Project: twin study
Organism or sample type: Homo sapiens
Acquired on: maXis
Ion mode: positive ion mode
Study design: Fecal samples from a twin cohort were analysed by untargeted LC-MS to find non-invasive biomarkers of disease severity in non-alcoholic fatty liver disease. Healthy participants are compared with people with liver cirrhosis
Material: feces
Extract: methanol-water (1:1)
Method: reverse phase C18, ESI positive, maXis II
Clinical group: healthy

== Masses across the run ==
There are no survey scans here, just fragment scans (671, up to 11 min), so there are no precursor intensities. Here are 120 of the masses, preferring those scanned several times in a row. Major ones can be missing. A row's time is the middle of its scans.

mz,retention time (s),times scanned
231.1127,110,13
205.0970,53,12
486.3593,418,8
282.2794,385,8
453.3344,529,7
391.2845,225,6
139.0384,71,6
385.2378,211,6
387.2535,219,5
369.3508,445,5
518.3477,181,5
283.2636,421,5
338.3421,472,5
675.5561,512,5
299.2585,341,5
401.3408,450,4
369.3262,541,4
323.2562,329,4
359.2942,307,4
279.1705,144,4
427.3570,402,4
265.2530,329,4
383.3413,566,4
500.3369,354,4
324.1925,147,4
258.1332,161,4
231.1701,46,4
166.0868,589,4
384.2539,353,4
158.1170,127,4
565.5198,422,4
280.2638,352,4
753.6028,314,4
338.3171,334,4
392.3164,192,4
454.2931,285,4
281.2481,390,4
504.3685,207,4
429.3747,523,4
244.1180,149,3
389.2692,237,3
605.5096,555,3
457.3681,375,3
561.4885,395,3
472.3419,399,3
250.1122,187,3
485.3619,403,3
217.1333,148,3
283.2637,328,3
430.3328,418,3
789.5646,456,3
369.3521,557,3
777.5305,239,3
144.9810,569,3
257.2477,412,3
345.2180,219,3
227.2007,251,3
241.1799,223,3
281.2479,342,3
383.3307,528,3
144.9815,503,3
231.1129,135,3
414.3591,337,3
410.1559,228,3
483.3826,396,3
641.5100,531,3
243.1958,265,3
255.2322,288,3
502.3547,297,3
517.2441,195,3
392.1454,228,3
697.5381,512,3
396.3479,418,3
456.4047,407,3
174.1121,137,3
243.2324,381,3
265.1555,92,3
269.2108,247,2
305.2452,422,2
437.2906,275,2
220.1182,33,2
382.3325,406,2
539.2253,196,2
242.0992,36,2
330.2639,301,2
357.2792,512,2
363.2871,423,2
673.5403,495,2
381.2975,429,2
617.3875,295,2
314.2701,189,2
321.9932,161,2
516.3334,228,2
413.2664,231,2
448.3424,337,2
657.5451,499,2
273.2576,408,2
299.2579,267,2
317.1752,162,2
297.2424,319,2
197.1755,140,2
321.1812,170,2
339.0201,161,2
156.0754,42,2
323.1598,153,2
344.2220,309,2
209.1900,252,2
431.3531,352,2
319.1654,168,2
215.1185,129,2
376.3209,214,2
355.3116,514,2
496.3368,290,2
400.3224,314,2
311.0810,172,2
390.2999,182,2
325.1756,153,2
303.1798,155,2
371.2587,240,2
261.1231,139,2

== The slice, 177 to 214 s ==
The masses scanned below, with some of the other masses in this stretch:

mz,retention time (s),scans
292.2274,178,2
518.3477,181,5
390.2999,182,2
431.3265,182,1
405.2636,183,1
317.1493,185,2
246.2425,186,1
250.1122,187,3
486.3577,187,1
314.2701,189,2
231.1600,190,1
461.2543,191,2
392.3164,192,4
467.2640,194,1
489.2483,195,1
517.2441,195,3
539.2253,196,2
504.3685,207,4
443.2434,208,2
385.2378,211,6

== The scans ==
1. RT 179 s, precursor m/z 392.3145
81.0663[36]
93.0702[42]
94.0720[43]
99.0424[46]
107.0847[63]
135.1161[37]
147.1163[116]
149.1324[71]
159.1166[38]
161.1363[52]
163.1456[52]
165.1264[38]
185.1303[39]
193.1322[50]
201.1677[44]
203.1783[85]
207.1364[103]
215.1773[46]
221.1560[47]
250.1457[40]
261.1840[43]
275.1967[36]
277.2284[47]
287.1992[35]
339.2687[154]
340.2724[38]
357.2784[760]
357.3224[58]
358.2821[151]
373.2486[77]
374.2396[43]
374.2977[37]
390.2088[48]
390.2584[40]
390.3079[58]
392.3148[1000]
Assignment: Composition C24H42NO3+; not identified further. Class: Steroids and steroid derivatives.

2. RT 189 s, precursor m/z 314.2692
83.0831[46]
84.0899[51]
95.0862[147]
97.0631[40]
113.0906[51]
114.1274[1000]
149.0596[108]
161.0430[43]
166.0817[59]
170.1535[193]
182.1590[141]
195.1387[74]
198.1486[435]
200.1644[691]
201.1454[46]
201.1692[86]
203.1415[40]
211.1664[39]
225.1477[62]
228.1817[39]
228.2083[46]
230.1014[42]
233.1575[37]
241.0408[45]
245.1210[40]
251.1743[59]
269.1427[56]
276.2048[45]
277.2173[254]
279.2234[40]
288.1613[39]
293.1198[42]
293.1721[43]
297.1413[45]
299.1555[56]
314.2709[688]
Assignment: Fragments with one fitting formula: 170.1535 C10H20NO+, 114.1274 C7H16N+. Formula candidates: C18H36NO3+ 0.60. If right, neutral C18H35NO3, [M+H]+. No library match.

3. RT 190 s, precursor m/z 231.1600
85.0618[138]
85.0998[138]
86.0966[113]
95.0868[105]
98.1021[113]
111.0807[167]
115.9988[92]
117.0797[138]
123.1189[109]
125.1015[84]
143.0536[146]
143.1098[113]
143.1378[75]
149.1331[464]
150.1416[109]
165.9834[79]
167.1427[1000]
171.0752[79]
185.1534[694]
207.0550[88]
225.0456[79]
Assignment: Neutral losses: CH2O2 to 185.1534, CH2O2 + H2O to 167.1427. Fragments with one fitting formula: 167.1427 C11H19O+, 111.0807 C7H11O+, 86.0966 C5H12N+. No confident formula. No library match.

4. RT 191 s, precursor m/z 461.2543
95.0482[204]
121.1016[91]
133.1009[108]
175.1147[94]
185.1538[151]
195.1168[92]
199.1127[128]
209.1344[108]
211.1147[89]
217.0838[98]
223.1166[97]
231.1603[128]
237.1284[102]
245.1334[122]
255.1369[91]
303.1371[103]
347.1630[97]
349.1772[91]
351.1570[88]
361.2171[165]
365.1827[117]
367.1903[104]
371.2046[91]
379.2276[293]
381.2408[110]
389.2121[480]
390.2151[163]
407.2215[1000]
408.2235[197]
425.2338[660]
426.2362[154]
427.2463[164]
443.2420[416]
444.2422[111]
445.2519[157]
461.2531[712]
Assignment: Neutral losses: H2O to 443.2420, 3 H2O to 407.2215. Ion formula probably C26H37O7+. A better scan would help confirm this.

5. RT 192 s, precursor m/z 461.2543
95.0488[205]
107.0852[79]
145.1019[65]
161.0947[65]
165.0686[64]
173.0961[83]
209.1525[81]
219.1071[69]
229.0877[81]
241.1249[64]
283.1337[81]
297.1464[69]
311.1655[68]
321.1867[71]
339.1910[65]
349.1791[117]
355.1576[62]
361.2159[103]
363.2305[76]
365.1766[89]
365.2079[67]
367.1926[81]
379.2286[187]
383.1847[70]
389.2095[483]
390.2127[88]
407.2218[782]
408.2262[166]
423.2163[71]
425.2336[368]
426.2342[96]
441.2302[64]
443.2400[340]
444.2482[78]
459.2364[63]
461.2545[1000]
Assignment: Assigned product ions: 407.2218 C26H31O4+, 389.2095 C26H29O3+. Ion C26H37O7+, likely [M+H]+ of C26H36O7; structure open.

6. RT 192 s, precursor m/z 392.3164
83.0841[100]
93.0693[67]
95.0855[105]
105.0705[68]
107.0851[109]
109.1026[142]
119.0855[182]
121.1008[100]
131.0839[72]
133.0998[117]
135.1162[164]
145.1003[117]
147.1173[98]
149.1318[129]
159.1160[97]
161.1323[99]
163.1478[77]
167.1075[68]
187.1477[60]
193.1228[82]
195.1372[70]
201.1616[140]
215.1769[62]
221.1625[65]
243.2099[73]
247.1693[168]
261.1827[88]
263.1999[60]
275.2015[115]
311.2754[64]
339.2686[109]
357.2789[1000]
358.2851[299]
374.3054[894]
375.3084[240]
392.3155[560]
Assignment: Neutral losses: H2O to 374.3054, H2O + NH3 to 357.2789. Tentatively CC(CCC(=O)O)C1CCC2C3C(O)CC4CC(N)CCC4(C)C3CCC12C or a related isomer (C24H41NO3, [M+H]+). Class: Steroids and steroid derivatives.
Structure candidates for C24H41NO3 [M+H]+, most likely first:
CC(CCC(=O)O)C1CCC2C3C(O)CC4CC(N)CCC4(C)C3CCC12C: 0.12
CC(CCC(=O)O)C1CCC2C3CCC4CC(N)CCC4(C)C3CC(O)C12C: 0.08
something else: 0.80

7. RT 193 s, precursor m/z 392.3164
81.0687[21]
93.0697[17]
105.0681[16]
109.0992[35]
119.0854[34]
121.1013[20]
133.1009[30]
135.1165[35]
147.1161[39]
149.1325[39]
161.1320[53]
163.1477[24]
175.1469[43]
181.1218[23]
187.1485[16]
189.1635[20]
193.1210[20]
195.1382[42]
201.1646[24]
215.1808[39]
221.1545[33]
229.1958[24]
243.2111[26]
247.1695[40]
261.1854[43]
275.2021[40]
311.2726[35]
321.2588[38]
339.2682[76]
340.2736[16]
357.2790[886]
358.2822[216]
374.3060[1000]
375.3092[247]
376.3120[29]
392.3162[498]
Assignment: Ion C24H42NO3+, likely [M+H]+ of C24H41NO3; structure open. Class: Steroids and steroid derivatives.
Structure candidates for C24H41NO3 [M+H]+, most likely first:
CC(CCC(=O)O)C1CCC2C3CCC4CC(N)CCC4(C)C3CC(O)C12C: 0.06
CC(CCC(=O)O)C1CCC2C3C(O)CC4CC(N)CCC4(C)C3CCC12C: 0.05
something else: 0.89

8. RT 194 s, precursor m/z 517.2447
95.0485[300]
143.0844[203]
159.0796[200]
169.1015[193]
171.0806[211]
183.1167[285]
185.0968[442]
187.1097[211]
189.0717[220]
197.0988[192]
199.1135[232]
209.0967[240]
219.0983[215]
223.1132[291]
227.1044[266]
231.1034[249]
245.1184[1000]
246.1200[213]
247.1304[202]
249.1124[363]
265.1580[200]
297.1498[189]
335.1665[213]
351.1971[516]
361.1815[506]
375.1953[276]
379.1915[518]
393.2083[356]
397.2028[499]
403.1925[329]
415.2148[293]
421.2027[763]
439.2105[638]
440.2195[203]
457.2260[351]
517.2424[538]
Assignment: Composition C28H37O9+; not identified further. A better scan would help confirm this.

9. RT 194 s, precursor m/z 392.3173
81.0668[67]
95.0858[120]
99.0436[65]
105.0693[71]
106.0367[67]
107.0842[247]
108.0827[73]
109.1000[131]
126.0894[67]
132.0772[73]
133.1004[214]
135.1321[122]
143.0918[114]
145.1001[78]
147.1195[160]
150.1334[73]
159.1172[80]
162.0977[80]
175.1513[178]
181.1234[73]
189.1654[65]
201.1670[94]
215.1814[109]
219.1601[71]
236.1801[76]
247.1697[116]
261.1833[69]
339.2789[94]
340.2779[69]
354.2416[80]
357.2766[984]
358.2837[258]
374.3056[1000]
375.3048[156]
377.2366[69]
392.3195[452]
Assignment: Neutral losses: H2O to 374.3056. Ion formula probably C24H42NO3+.

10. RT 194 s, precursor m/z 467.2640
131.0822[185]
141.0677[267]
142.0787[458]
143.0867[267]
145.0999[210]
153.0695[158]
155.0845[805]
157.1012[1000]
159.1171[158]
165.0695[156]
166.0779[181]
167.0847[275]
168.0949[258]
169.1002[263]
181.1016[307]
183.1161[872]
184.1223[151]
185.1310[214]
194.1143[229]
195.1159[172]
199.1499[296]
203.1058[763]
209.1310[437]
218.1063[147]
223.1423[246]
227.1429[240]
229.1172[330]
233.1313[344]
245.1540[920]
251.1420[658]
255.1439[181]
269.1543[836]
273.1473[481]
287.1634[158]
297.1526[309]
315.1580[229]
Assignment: Ion C25H39O8+, likely [M+H]+ of C25H38O8; structure open.

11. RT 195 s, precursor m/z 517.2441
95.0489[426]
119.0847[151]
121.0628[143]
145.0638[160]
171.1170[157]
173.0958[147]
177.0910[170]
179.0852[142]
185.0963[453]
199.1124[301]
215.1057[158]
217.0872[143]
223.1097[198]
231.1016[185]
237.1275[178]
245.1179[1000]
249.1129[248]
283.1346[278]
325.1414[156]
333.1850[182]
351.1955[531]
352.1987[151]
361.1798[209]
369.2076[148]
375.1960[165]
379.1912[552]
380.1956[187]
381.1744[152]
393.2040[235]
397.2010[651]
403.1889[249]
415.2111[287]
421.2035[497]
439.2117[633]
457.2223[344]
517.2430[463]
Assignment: Neutral losses: C2H4O2 to 457.2223. Ion C28H37O9+, likely [M+H]+ of C28H36O9; structure open.

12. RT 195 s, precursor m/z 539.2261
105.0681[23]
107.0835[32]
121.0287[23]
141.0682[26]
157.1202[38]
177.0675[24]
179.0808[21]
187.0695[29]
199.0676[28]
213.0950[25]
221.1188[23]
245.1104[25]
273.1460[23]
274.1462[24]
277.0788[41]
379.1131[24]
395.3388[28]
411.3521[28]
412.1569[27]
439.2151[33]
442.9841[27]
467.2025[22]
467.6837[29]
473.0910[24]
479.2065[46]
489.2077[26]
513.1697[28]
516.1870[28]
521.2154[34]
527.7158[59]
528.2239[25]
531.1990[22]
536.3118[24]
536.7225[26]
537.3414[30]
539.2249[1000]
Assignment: Appears at about the same time as scan 11, and the two masses fit one molecule, C28H36O9, as [M+H]+ there and [M+Na]+ here. The ion is then C28H36NaO9+.

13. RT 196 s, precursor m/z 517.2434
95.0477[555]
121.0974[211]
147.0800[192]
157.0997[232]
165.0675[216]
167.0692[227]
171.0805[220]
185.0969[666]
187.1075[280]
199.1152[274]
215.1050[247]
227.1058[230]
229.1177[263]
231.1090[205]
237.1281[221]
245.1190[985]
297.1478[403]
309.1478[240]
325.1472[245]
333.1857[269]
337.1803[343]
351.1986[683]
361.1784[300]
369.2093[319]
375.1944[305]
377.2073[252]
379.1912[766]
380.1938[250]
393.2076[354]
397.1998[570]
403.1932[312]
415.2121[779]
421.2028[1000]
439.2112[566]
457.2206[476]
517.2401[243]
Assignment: Neutral losses: C2H4O2 to 457.2206, C6H12O6 to 337.1803. Ion C28H37O9+, likely [M+H]+ of C28H36O9; structure open.

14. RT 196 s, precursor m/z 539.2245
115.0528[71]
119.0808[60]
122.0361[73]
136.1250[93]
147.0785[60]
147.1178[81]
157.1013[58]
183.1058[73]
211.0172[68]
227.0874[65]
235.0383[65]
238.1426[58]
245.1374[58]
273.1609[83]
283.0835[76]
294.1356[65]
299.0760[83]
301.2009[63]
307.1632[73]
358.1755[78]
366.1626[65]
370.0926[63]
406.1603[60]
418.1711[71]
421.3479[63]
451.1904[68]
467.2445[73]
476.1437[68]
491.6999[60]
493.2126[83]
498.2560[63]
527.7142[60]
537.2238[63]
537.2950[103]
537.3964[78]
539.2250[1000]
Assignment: Elutes with scan 11, and the two masses fit one molecule, C28H36O9, as [M+H]+ there and [M+Na]+ here. So this ion is probably C28H36NaO9+.

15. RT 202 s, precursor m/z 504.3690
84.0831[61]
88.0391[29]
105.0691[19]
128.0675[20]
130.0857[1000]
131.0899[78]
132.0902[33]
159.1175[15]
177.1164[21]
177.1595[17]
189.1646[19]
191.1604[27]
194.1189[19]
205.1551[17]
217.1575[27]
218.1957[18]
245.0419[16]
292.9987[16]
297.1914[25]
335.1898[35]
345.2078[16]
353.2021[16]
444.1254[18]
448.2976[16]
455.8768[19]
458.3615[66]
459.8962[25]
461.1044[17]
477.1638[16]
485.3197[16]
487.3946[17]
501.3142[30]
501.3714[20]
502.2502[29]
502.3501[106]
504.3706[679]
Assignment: Formula candidates: C30H50NO5+ 0.90. If right, neutral C30H49NO5, [M+H]+. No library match.

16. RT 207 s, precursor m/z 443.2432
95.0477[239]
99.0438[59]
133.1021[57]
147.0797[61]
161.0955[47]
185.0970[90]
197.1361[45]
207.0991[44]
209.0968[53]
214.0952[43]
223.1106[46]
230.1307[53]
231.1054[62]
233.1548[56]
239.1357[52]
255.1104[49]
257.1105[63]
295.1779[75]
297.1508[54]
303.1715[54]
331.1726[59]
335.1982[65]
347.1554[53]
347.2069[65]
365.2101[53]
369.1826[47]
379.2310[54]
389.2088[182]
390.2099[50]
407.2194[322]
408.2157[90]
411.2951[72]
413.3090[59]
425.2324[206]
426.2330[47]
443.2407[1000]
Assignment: Neutral losses: H2O to 425.2324. Composition C26H35O6+; not identified further.

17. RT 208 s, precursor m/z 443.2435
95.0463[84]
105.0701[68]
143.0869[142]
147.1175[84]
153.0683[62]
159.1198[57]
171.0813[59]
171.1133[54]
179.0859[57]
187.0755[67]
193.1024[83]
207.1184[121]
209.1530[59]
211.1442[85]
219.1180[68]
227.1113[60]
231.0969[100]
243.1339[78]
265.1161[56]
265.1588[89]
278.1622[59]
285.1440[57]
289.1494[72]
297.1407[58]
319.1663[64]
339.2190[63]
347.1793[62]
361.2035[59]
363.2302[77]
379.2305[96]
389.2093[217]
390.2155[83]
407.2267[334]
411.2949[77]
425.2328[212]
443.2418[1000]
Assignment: Neutral losses: H2O to 425.2328. Ion formula probably C26H35O6+. A better scan would help confirm this.

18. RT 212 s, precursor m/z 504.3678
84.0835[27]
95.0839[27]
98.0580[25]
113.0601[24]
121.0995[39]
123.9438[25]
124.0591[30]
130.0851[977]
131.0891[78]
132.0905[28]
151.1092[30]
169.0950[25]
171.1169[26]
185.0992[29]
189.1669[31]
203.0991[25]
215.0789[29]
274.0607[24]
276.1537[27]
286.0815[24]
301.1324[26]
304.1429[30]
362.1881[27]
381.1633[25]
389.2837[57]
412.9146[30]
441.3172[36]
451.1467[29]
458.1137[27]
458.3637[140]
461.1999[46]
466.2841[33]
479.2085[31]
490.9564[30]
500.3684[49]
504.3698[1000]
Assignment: Fragments: 458.3637 C29H48NO3+, 389.2837 C28H37O+, 130.0851 C6H12NO2+. Ion formula probably C30H50NO5+. Class: Steroids and steroid derivatives.

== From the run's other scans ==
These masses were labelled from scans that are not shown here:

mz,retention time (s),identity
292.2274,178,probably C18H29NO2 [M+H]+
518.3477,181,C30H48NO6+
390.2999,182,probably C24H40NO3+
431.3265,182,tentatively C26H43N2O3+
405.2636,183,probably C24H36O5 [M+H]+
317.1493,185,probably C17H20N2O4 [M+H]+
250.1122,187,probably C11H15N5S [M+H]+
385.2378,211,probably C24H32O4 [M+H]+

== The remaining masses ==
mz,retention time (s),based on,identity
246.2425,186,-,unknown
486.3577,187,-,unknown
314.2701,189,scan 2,unknown
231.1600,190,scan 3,unknown
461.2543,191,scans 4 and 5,probably C26H36O7 [M+H]+
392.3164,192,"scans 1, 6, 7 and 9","tentatively CC(CCC(=O)O)C1CCC2C3C(O)CC4CC(N)CCC4(C)C3CCC12C or an isomer, C24H41NO3 [M+H]+"
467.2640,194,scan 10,probably C25H38O8 [M+H]+
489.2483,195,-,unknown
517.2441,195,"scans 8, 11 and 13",probably C28H36O9 [M+H]+
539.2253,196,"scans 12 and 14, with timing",probably [M+Na]+ of the molecule that gives 517.2441 (C28H36O9)
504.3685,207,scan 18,tentatively C30H50NO5+
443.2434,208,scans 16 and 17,probably C26H35O6+

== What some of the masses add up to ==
- At 195 s, 2 masses probably come from one molecule, C28H36O9: 517.2441 [M+H]+ and 539.2253 [M+Na]+.